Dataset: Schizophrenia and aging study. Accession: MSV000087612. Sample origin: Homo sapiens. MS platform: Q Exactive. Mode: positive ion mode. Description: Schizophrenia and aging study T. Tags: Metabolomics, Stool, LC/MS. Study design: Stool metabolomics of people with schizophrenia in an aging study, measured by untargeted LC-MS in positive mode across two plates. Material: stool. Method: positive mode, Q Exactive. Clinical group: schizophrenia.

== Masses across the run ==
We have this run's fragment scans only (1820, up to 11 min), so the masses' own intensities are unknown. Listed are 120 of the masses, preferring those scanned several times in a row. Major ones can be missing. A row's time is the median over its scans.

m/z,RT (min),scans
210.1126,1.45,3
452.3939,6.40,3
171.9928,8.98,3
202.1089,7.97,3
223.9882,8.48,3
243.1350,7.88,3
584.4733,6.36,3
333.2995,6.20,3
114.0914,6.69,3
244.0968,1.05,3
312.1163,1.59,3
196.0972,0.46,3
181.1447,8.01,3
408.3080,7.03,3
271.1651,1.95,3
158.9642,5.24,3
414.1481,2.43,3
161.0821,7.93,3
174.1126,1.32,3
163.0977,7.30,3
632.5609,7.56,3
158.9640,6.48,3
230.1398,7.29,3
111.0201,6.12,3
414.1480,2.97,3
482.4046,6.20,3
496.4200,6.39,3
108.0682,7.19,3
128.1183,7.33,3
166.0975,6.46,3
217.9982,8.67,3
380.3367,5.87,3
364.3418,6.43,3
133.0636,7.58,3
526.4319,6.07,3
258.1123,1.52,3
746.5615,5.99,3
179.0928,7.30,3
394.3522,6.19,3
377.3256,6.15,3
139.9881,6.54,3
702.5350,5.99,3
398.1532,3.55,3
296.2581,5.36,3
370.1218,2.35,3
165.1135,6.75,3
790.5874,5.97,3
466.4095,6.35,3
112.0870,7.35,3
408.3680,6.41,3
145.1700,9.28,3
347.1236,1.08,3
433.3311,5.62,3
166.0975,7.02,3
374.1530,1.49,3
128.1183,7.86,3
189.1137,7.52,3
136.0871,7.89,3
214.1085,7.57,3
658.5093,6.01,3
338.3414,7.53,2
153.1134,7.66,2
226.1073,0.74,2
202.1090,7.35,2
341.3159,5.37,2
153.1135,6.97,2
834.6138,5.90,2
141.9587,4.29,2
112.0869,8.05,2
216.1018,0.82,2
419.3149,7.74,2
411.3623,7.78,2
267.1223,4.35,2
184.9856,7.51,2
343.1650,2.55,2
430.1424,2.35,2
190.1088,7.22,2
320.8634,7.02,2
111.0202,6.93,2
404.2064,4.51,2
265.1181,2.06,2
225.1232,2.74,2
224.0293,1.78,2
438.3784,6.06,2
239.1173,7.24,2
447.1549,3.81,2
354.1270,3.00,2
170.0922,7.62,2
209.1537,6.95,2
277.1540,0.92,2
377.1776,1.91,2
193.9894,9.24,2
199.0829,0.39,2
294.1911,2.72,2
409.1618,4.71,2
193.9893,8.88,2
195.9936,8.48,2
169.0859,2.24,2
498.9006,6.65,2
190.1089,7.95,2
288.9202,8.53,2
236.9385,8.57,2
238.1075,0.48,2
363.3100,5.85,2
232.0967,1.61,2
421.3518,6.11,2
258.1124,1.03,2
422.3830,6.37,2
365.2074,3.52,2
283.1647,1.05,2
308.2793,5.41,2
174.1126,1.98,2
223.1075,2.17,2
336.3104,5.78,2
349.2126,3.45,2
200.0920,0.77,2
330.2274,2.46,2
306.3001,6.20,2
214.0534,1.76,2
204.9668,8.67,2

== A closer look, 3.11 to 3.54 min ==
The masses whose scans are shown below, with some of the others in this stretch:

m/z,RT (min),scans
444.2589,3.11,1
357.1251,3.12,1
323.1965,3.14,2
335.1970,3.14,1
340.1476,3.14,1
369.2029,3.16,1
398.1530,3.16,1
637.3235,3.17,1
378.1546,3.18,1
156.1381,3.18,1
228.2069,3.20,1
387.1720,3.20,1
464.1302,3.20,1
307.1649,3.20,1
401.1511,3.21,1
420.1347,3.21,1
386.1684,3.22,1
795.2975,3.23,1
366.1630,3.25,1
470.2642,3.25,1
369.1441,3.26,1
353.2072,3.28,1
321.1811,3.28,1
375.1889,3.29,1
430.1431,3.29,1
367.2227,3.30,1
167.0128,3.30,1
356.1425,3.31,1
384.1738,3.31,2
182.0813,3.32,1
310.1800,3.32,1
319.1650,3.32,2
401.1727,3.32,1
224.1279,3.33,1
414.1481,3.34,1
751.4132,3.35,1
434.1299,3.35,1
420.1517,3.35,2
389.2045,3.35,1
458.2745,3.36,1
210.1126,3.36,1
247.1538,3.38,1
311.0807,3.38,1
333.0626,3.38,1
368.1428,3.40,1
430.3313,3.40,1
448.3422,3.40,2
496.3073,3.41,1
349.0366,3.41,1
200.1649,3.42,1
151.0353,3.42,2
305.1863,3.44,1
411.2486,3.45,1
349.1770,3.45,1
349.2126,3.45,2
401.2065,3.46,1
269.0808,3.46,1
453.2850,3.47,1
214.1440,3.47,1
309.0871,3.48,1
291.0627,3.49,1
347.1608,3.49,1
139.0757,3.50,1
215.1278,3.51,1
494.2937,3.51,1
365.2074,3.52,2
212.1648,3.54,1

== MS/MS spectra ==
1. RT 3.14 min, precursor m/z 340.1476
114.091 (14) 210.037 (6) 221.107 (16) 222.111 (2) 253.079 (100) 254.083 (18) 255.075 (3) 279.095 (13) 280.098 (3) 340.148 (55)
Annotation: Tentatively Quetiapine Hydroxy Impurity, OCCN1CCN(C2=Nc3ccccc3Sc3ccccc32)CC1 (C19H21N3OS, [M+H]+). Likely class: Benzothiazepines.
Chance of each structure for C19H21N3OS [M+H]+: 0.69 Quetiapine Hydroxy Impurity, OCCN1CCN(C2=Nc3ccccc3Sc3ccccc32)CC1; 0.03 [CH2-][S+]1C2=C(C=C=C2)C(N2CCN(CCO)CC2)=Nc2ccccc21 (in silico); 0.28 none of these
Annotated peaks: 114.091 C6H12NO+; 210.037 C13H8NS+ (C6H14N2O lost); 221.107 C15H13N2+ (C4H9NOS lost); 253.079 C15H13N2S+ (C4H9NO lost); 279.095 C17H15N2S+ (C2H7NO lost); 340.148 C19H22N3OS+ (precursor)

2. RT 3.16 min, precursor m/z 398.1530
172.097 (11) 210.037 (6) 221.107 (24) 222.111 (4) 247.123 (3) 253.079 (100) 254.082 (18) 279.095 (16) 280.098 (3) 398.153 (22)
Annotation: [M+H]+ of C21H23N3O3S, probably O=C(O)COCCN1CCN(C2=Nc3ccccc3Sc3ccccc32)CC1. Likely class: Benzothiazepines.
Chance of each structure for C21H23N3O3S [M+H]+: 0.74 O=C(O)COCCN1CCN(C2=Nc3ccccc3Sc3ccccc32)CC1; 0.26 none of these
Annotated peaks: 172.097 C8H14NO3+; 210.037 C13H8NS+ from *C1=Nc2ccccc2Sc2ccccc21; 221.107 C15H13N2+ (C6H11NO3S lost); 253.079 C15H13N2S+ (C6H11NO3 lost); 279.095 C17H15N2S+ (C4H9NO3 lost); 398.153 C21H24N3O3S+ (precursor)

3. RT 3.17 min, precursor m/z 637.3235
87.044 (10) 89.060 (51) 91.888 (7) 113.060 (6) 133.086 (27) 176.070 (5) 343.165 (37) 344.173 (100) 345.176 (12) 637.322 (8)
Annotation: C34H45N4O8+; most likely C17H22N2O4 as [2M+H]+. No structure assigned. This ion alone may not settle the call.
Annotated peaks: 87.044 C4H7O2+; 113.060 C6H9O2+; 176.070 C10H10NO2+; 343.165 C19H23N2O4+; 344.173 C19H24N2O4+•; 637.322 C34H45N4O8+ (precursor)

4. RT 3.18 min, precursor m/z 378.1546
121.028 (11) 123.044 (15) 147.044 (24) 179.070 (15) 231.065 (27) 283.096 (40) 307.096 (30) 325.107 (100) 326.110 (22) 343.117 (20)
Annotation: C19H24NO7+; most likely C19H20O7 as [M+NH4]+. No structure assigned.
Annotated peaks: 121.028 C7H5O2+; 123.044 C7H7O2+; 147.044 C9H7O2+; 179.070 C10H11O3+ (C9H13NO4 lost); 231.065 C13H11O4+ (C6H13NO3 lost); 283.096 C17H15O4+; 307.096 C19H15O4+; 325.107 C19H17O5+ (2 H2O + NH3 lost); 343.117 C19H19O6+ (H2O + NH3 lost)

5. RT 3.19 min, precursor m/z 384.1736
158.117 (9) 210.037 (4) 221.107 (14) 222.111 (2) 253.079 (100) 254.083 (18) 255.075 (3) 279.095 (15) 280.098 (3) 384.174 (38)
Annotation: Neutral formula C21H25N3O2S ([M+H]+); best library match Quetiapine, SMILES OCCOCCN1CCN(C2=Nc3ccccc3Sc3ccccc32)CC1.
Annotated peaks: 158.117 C8H16NO2+; 210.037 C13H8NS+ from *C1=Nc2ccccc2Sc2ccccc21; 221.107 C15H13N2+ (C6H13NO2S lost); 253.079 C15H13N2S+ (C6H13NO2 lost); 279.095 C17H15N2S+ (C4H11NO2 lost); 384.174 C21H26N3O2S+ (precursor)

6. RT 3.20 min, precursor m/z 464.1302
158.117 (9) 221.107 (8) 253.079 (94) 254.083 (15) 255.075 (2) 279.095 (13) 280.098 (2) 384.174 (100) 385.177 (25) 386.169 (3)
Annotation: C21H26N3O5S2+; most likely C21H25N3O5S2 as [M+H]+. No structure assigned. Likely class: Benzothiazepines.
Chance of each structure for C21H25N3O5S2 [M+H]+: 0.24 O=S(=O)(O)OCCOCCN1CCN(C2=Nc3ccccc3Sc3ccccc32)CC1 (in silico); 0.76 none of these
Annotated peaks: 158.117 C8H16NO2+; 221.107 C15H13N2+; 253.079 C15H13N2S+; 279.095 C17H15N2S+ (C4H11NO5S lost); 384.174 C21H26N3O2S+ (SO3 lost)

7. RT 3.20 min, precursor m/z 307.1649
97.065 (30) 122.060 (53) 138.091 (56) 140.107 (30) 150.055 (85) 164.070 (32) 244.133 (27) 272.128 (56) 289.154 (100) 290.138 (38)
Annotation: Ion formula C16H23N2O4+; adduct and structure open.
Annotated peaks: 97.065 C6H9O+; 122.060 C7H8NO+ (C9H15NO3 lost); 138.091 C8H12NO+ (C8H11NO3 lost); 140.107 C8H14NO+ (C8H9NO3 lost); 150.055 C8H8NO2+ (C8H15NO2 lost); 164.070 C9H10NO2+ (C7H13NO2 lost); 244.133 C15H18NO2+ (CH5NO2 lost); 272.128 C16H18NO3+ (H2O + NH3 lost); 289.154 C16H21N2O3+ (H2O lost); 290.138 C16H20NO4+ (NH3 lost)

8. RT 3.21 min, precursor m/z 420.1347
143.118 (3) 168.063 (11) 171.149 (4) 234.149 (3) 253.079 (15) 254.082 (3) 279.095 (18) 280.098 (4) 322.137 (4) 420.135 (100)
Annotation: Elutes with scan 2, and the two masses fit one molecule, C21H23N3O3S, as [M+H]+ there and [M+Na]+ here. Tentatively O=C(O)COCCN1CCN(C2=Nc3ccccc3Sc3ccccc32)CC1 (C21H23N3O3S, [M+Na]+). Likely class: Benzothiazepines. This ion alone may not settle the call.
Annotated peaks: 143.118 C7H15N2O+; 168.063 C6H11NNaO3+; 234.149 C14H20NO2+ (C7H3N2NaOS lost); 253.079 C15H13N2S+ (C6H10NNaO3 lost); 279.095 C17H15N2S+ (C4H8NNaO3 lost); 322.137 C19H20N3S+ (C2H3NaO3 lost); 420.135 C21H23N3NaO3S+ (precursor)

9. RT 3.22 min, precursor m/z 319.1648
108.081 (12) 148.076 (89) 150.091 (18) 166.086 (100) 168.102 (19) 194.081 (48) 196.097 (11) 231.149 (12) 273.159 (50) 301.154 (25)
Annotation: C17H23N2O4+; most likely C17H22N2O4 as [M+H]+. No structure assigned.
Annotated peaks: 108.081 C7H10N+; 148.076 C9H10NO+ (C8H13NO3 lost); 150.091 C9H12NO+ (C8H11NO3 lost); 166.086 C9H12NO2+ (C8H11NO2 lost); 168.102 C9H14NO2+ (C8H9NO2 lost); 194.081 C10H12NO3+ (C7H11NO lost); 196.097 C10H14NO3+ (C7H9NO lost); 231.149 C14H19N2O+ (C3H4O3 lost); 273.159 C16H21N2O2+ (CH2O2 lost); 301.154 C17H21N2O3+ (H2O lost)

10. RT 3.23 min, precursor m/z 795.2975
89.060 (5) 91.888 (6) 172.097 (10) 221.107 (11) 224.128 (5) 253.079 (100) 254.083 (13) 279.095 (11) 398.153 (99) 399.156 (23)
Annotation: Elutes with scan 2, and together they fit one molecule, C21H23N3O3S, as [M+H]+ there and [2M+H]+ here. That would make the ion C42H47N6O6S2+.
Annotated peaks: 172.097 C8H14NO3+; 224.128 C12H18NO3+

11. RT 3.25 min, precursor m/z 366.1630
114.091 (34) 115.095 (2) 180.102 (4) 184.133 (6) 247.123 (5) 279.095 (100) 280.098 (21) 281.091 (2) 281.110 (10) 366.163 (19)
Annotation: C21H24N3OS+; most likely C21H23N3OS as [M+H]+. No structure assigned.
Annotated peaks: 114.091 C6H12NO+; 247.123 C17H15N2+ (C4H9NOS lost); 279.095 C17H15N2S+ (C4H9NO lost); 281.110 C17H17N2S+ (C4H7NO lost); 366.163 C21H24N3OS+ (precursor)

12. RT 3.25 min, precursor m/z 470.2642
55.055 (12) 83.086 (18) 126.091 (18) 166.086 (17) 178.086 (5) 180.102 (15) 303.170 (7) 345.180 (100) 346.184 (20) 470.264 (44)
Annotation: Best ion formula, uncertain: C26H36N3O5+. Possibly formed in the source.
Annotated peaks: 55.055 C4H7+; 83.086 C6H11+; 126.091 C7H12NO+; 166.086 C9H12NO2+; 178.086 C10H12NO2+; 180.102 C10H14NO2+; 303.170 C17H23N2O3+ (C9H13NO2 lost); 345.180 C19H25N2O4+ (C7H11NO lost); 470.264 C26H36N3O5+ (precursor)

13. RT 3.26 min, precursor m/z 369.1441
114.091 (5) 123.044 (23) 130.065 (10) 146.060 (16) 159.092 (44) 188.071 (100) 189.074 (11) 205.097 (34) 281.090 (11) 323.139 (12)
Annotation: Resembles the [M+H]+ spectrum of a known compound (O=C(CCc1ccccc1)NC(Cc1c[nH]c2ccccc12)C(=O)O, m/z 337.1547); the precursor differs by +O2. 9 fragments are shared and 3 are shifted. Likely C20H20N2O5, observed as [M+H]+. Suggests two more oxygens. Treat the relationship as a lead only.
Annotated peaks: 123.044 C7H7O2+; 130.065 C9H8N+; 146.060 C9H8NO+; 159.092 C10H11N2+; 188.071 C11H10NO2+ (C9H11NO3 lost); 205.097 C11H13N2O2+ (C9H8O3 lost); 323.139 C19H19N2O3+ (CH2O2 lost)

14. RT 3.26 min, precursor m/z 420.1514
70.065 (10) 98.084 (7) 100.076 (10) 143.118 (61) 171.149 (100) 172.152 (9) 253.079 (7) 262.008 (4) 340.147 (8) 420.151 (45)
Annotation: By mass alone: 171.149 C9H19N2O+, 143.118 C7H15N2O+, 100.076 C5H10NO+, 70.065 C4H8N+. Formula: undetermined. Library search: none.

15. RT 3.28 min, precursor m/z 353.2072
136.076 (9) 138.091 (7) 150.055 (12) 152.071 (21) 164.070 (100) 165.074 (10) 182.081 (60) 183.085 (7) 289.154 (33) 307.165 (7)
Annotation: Best ion formula, uncertain: C18H29N2O5+. This ion alone may not settle the call.
Annotated peaks: 136.076 C8H10NO+; 138.091 C8H12NO+; 150.055 C8H8NO2+; 152.071 C8H10NO2+; 164.070 C9H10NO2+ (C9H19NO3 lost); 182.081 C9H12NO3+ (C9H17NO2 lost); 289.154 C16H21N2O3+; 307.165 C16H23N2O4+ (C2H6O lost)

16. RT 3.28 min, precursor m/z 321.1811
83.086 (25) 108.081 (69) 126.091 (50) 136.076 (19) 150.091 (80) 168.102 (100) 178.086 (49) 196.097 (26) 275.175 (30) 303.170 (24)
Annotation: C17H25N2O4+; most likely C17H24N2O4 as [M+H]+. No structure assigned.
Annotated peaks: 83.086 C6H11+; 108.081 C7H10N+; 126.091 C7H12NO+ (C10H13NO3 lost); 136.076 C8H10NO+ (C9H15NO3 lost); 150.091 C9H12NO+ (C8H13NO3 lost); 168.102 C9H14NO2+ (C8H11NO2 lost); 178.086 C10H12NO2+ (C7H13NO2 lost); 196.097 C10H14NO3+ (C7H11NO lost); 275.175 C16H23N2O2+ (CH2O2 lost); 303.170 C17H23N2O3+ (H2O lost)

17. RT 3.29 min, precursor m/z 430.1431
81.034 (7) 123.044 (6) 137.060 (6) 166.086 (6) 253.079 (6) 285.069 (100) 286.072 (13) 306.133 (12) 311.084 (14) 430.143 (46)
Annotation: Best ion formula, uncertain: C21H24N3O5S+.
Annotated peaks: 81.034 C5H5O+; 123.044 C7H7O2+; 137.060 C8H9O2+; 166.086 C9H12NO2+; 253.079 C15H13N2S+ (C6H11NO5 lost); 285.069 C15H13N2O2S+ (C6H11NO3 lost); 306.133 C16H20NO5+ (C5H4N2S lost); 311.084 C17H15N2O2S+ (C4H9NO3 lost); 430.143 C21H24N3O5S+ (precursor)

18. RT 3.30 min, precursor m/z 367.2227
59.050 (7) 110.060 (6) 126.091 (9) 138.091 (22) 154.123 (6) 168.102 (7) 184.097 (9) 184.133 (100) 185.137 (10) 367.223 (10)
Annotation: Best ion formula, uncertain: C19H31N2O5+. This ion alone may not settle the call.
Annotated peaks: 59.050 C3H7O+; 110.060 C6H8NO+; 126.091 C7H12NO+; 138.091 C8H12NO+; 154.123 C9H16NO+; 168.102 C9H14NO2+ (C10H17NO3 lost); 184.097 C9H14NO3+ (C10H17NO2 lost); 184.133 C10H18NO2+ (C9H13NO3 lost); 367.223 C19H31N2O5+ (precursor)

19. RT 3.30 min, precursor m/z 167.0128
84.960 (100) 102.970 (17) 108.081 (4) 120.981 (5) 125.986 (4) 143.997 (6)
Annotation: Reads as inorganic or metal-containing ion.

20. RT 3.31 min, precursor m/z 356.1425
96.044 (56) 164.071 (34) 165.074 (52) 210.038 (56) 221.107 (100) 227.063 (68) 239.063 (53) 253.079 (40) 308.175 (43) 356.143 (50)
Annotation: Best ion formula, uncertain: C19H22N3O2S+. This ion alone may not settle the call.
Annotated peaks: 96.044 C5H6NO+; 164.071 C9H10NO2+ (C10H12N2S lost); 165.074 C10H13S+ (C9H9N3O2 lost); 210.038 C13H8NS+ (C6H14N2O2 lost); 221.107 C15H13N2+ (C4H9NO2S lost); 227.063 C13H11N2S+ (C6H11NO2 lost); 239.063 C14H11N2S+ (C5H11NO2 lost); 253.079 C15H13N2S+ (C4H9NO2 lost); 308.175 C19H22N3O+ (OS lost); 356.143 C19H22N3O2S+ (precursor)

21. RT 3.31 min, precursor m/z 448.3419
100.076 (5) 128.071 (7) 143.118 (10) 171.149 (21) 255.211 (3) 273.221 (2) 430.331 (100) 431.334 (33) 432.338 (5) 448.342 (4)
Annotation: Ion formula C27H46NO4+; adduct and structure open.
Annotated peaks: 100.076 C5H10NO+; 128.071 C6H10NO2+; 430.331 C27H44NO3+ (H2O lost); 448.342 C27H46NO4+ (precursor)

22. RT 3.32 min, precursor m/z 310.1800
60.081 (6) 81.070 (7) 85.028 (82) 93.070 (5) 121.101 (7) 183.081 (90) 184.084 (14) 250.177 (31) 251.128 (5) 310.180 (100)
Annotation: Best ion formula, uncertain: C20H24NO2+.
Annotated peaks: 60.081 C3H10N+; 81.070 C6H9+; 85.028 C4H5O2+; 93.070 C7H9+; 121.101 C9H13+ (C11H11NO2 lost); 183.081 C13H11O+ (C7H13NO lost); 310.180 C20H24NO2+ (precursor)

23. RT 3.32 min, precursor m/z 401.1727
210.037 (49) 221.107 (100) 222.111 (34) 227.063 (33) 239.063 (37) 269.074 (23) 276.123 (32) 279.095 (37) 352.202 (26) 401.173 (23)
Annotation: Formula: undetermined. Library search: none.

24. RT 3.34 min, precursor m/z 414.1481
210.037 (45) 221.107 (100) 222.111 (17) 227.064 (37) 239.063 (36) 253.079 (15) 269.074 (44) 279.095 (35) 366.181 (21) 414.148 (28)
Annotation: Best ion formula, uncertain: C21H24N3O4S+. Likely class: Benzothiazepines.
Chance of each structure for C21H23N3O4S [M+H]+: 0.04 O=C(O)COCCN1CCN(C2=Nc3ccc(O)cc3Sc3ccccc32)CC1 (in silico); 0.03 O=C(O)COCCN1CCN(C2=Nc3cccc(O)c3Sc3ccccc32)CC1 (in silico); 0.03 O=C(O)COCCN1CCN(C2=Nc3ccccc3Sc3ccc(O)cc32)CC1 (in silico); 0.03 O=C(O)COCC[N+]1([O-])CCN(C2=Nc3ccccc3Sc3ccccc32)CC1 (in silico); 0.87 none of these
Annotated peaks: 210.037 C13H8NS+; 221.107 C15H13N2+ (C6H11NO4S lost); 227.064 C13H11N2S+ (C8H13NO4 lost); 239.063 C14H11N2S+ (C7H13NO4 lost); 253.079 C15H13N2S+ (C6H11NO4 lost); 269.074 C15H13N2OS+ (C6H11NO3 lost); 279.095 C17H15N2S+ (C4H9NO4 lost); 366.181 C21H24N3O3+ (OS lost); 414.148 C21H24N3O4S+ (precursor)

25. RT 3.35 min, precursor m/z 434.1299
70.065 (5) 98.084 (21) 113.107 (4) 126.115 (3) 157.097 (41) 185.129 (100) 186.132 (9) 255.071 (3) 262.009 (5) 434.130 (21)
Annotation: C21H25ClN3O3S+; most likely C21H24ClN3O3S as [M+H]+. No structure assigned. Likely class: Benzothiazines.
Chance of each structure for C21H24ClN3O3S [M+H]+: 0.12 O=C(O)CN1CCN(CCCN2c3ccc(O)cc3Sc3ccc(Cl)cc32)CC1 (in silico); 0.04 O=C(O)CN1CCN(CCCN2c3cc(O)ccc3Sc3ccc(Cl)cc32)CC1 (in silico); 0.84 none of these
Annotated peaks: 70.065 C4H8N+; 157.097 C7H13N2O2+; 185.129 C9H17N2O2+; 262.009 C13H9ClNOS+ (C8H16N2O2 lost); 434.130 C21H25ClN3O3S+ (precursor)

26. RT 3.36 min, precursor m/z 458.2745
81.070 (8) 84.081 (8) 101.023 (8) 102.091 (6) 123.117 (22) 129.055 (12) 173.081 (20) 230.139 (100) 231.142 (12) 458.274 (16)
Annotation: Ion formula C23H40NO8+; adduct and structure open.
Annotated peaks: 81.070 C6H9+; 84.081 C5H10N+; 101.023 C4H5O3+; 102.091 C5H12NO+; 123.117 C9H15+; 129.055 C6H9O3+; 173.081 C8H13O4+; 230.139 C11H20NO4+; 458.274 C23H40NO8+ (precursor)

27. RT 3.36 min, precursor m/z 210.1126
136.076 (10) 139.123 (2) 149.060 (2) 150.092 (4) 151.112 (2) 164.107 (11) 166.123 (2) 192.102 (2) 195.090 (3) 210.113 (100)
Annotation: Ion formula C11H16NO3+; adduct and structure open.
Annotated peaks: 136.076 C8H10NO+ (C3H6O2 lost); 149.060 C9H9O2+ (C2H7NO lost); 150.092 C9H12NO+ (C2H4O2 lost); 151.112 C10H15O+ (CHNO2 lost); 164.107 C10H14NO+ (CH2O2 lost); 166.123 C10H16NO+ (CO2 lost); 192.102 C11H14NO2+ (H2O lost); 195.090 C10H13NO3+•; 210.113 C11H16NO3+ (precursor)

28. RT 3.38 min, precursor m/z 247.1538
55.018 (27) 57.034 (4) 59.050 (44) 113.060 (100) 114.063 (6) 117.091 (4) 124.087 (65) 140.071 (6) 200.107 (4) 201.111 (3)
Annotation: C12H23O5+; most likely C12H22O5 as [M+H]+. No structure assigned.
Annotated peaks: 55.018 C3H3O+ (C9H20O4 lost); 59.050 C3H7O+ (C9H16O4 lost); 113.060 C6H9O2+ (C6H14O3 lost)

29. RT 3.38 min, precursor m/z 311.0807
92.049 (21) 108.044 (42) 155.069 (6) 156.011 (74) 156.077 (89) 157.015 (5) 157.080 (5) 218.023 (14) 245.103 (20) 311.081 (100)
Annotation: Putatively Sulfadimethoxine (C12H14N4O4S, [M+H]+): COc1cc(NS(=O)(=O)c2ccc(N)cc2)nc(OC)n1 Ambiguous: Sulfadoxine (COc1ncnc(NS(=O)(=O)c2ccc(N)cc2)c1OC) fits too. Compound class: Benzenoids > Benzene and substituted derivatives.
Annotated peaks: 92.049 C6H6N+; 108.044 C6H6NO+; 156.011 C6H6NO2S+ (C6H9N3O2 lost); 156.077 C6H10N3O2+ (C6H5NO2S lost); 218.023 C6H8N3O4S+ (C6H7N lost); 245.103 C12H13N4O2+ (H2O2S lost); 311.081 C12H15N4O4S+ (precursor)

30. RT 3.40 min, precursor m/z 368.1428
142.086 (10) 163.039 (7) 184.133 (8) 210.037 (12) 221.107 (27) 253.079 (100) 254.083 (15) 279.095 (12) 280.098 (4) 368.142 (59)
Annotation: C20H22N3O2S+; most likely C20H21N3O2S as [M+H]+. No structure assigned.
Chance of each structure for C20H21N3O2S [M+H]+: 0.36 O=C(O)CCN1CCN(C2=Nc3ccccc3Sc3ccccc32)CC1; 0.14 COC(=O)CN1CCN(C2=Nc3ccccc3Sc3ccccc32)CC1 (in silico); 0.50 none of these
Annotated peaks: 142.086 C7H12NO2+; 210.037 C13H8NS+ (C7H14N2O2 lost); 221.107 C15H13N2+ (C5H9NO2S lost); 253.079 C15H13N2S+ (C5H9NO2 lost); 279.095 C17H15N2S+ (C3H7NO2 lost); 368.142 C20H22N3O2S+ (precursor)

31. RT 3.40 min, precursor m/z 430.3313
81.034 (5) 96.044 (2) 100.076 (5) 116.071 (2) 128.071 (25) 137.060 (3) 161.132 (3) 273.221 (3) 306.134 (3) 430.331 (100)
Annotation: C27H44NO3+; most likely C27H43NO3 as [M+H]+. No structure assigned.
Annotated peaks: 81.034 C5H5O+; 96.044 C5H6NO+; 100.076 C5H10NO+; 116.071 C5H10NO2+; 128.071 C6H10NO2+; 137.060 C8H9O2+; 161.132 C12H17+; 273.221 C19H29O+ (C8H15NO2 lost); 430.331 C27H44NO3+ (precursor)

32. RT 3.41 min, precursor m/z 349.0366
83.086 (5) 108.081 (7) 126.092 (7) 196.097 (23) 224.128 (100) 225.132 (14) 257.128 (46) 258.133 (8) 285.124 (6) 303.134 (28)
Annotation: Elutes with scan 29, and the two masses fit one molecule, C12H14N4O4S, as [M+H]+ there and [M+K]+ here. The ion is then C12H14KN4O4S+.

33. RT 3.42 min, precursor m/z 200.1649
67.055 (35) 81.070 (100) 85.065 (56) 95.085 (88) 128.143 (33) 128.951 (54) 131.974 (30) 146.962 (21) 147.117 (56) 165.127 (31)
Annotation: Ion formula C11H22NO2+; adduct and structure open.
Annotated peaks: 67.055 C5H7+ (C6H15NO2 lost); 81.070 C6H9+ (C5H13NO2 lost); 85.065 C5H9O+ (C6H13NO lost); 95.085 C7H11+ (C4H11NO2 lost); 147.117 C11H15+ (2 H2O + NH3 lost); 165.127 C11H17O+ (H2O + NH3 lost)

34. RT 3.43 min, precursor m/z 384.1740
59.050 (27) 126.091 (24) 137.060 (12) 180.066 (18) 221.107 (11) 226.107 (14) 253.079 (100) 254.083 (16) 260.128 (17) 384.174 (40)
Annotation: [M+H]+ of C21H25N3O2S, probably Quetiapine, OCCOCCN1CCN(C2=Nc3ccccc3Sc3ccccc32)CC1. Likely class: Benzothiazepines.
Chance of each structure for C21H25N3O2S [M+H]+: 0.78 Quetiapine, OCCOCCN1CCN(C2=Nc3ccccc3Sc3ccccc32)CC1; 0.03 COCCOCN1CCN(C2=Nc3ccccc3Sc3ccccc32)CC1 (in silico); 0.19 none of these
Annotated peaks: 59.050 C3H7O+; 126.091 C7H12NO+; 137.060 C8H9O2+; 221.107 C15H13N2+ (C6H13NO2S lost); 253.079 C15H13N2S+ (C6H13NO2 lost); 384.174 C21H26N3O2S+ (precursor)

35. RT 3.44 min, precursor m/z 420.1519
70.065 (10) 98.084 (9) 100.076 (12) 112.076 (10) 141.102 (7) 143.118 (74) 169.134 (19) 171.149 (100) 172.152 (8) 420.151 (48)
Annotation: By mass alone: 171.149 C9H19N2O+, 169.134 C9H17N2O+, 143.118 C7H15N2O+, 141.102 C7H13N2O+, 112.076 C6H10NO+, 100.076 C5H10NO+, 70.065 C4H8N+. Tentative formulas, best first: C19H26N5O2S2+ 0.10. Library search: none.

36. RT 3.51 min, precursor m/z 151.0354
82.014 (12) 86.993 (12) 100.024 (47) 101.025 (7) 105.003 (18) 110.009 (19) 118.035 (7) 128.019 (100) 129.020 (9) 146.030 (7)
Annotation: Likely magnesium adduct ion: MgC5H7N2O2+.

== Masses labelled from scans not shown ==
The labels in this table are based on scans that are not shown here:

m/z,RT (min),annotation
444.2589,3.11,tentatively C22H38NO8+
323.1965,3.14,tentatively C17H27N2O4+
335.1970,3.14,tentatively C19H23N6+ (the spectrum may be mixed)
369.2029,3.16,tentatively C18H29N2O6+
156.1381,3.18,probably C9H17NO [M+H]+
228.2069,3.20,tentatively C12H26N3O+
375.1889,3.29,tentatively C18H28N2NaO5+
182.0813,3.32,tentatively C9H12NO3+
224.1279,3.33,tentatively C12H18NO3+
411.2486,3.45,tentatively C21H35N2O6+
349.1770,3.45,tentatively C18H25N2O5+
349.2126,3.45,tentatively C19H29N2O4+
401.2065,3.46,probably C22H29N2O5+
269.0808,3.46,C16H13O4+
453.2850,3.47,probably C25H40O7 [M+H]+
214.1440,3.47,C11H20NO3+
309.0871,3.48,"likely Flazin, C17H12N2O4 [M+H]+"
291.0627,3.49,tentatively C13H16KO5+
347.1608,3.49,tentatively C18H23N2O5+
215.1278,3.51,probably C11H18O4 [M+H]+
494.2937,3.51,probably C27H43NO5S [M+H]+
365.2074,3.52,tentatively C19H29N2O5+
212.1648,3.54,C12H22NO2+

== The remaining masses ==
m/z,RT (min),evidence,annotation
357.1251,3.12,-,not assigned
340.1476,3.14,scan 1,"tentatively Quetiapine Hydroxy Impurity, C19H21N3OS [M+H]+"
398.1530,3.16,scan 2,"likely O=C(O)COCCN1CCN(C2=Nc3ccccc3Sc3ccccc32)CC1, C21H23N3O3S [M+H]+"
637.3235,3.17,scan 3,probably C17H22N2O4 [2M+H]+
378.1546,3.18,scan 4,probably C19H20O7 [M+NH4]+
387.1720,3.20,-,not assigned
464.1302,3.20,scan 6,probably C21H25N3O5S2 [M+H]+
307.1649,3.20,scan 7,C16H23N2O4+
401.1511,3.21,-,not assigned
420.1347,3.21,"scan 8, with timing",probably [M+Na]+ of the molecule that gives 398.1530 (likely O=C(O)COCCN1CCN(C2=Nc3ccccc3Sc3ccccc32)CC1)
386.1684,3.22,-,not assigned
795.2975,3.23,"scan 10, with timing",probably [2M+H]+ of the molecule that gives 398.1530 (likely O=C(O)COCCN1CCN(C2=Nc3ccccc3Sc3ccccc32)CC1)
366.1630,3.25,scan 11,probably C21H23N3OS [M+H]+
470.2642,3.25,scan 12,tentatively C26H36N3O5+
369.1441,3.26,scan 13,probably C20H20N2O5 [M+H]+
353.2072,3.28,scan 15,tentatively C18H29N2O5+
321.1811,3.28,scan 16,probably C17H24N2O4 [M+H]+
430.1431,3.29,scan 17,tentatively C21H24N3O5S+
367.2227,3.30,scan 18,tentatively C19H31N2O5+
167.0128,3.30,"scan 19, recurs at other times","probably an inorganic or metal-containing ion (perhaps background, or a peak's tail)"
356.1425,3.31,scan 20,tentatively C19H22N3O2S+
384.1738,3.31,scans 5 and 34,"putatively Quetiapine, C21H25N3O2S [M+H]+"
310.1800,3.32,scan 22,tentatively C20H24NO2+
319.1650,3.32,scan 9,probably C17H22N2O4 [M+H]+
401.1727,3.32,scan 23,not assigned
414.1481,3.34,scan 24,tentatively C21H24N3O4S+
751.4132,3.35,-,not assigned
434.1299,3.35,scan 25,probably C21H24ClN3O3S [M+H]+
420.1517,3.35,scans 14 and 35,not assigned
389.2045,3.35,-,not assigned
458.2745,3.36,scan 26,C23H40NO8+
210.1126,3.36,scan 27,C11H16NO3+
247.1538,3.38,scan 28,probably C12H22O5 [M+H]+
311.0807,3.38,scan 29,"putatively Sulfadimethoxine or an isomer, C12H14N4O4S [M+H]+, often an added standard"
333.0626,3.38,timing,"probably [M+Na]+ of the molecule that gives 311.0807 (putatively Sulfadimethoxine or an isomer), often an added standard"
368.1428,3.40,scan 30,probably C20H21N3O2S [M+H]+
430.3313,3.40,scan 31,probably C27H43NO3 [M+H]+
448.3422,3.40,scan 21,C27H46NO4+
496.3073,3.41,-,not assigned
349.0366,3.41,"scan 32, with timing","probably [M+K]+ of the molecule that gives 311.0807 (putatively Sulfadimethoxine or an isomer), often an added standard"
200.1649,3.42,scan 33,C11H22NO2+
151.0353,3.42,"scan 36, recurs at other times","probably a magnesium adduct ion (perhaps background, or a peak's tail)"
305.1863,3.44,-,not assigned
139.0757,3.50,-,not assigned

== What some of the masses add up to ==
- At 3.16 min, 3 masses probably come from one molecule, likely O=C(O)COCCN1CCN(C2=Nc3ccccc3Sc3ccccc32)CC1 (C21H23N3O3S): 398.1530 [M+H]+, 420.1347 [M+Na]+ and 795.2975 [2M+H]+.
- At 3.38 min, 3 masses probably come from one molecule, putatively Sulfadimethoxine or an isomer (C12H14N4O4S), often an added standard: 311.0807 [M+H]+, 333.0626 [M+Na]+ and 349.0366 [M+K]+.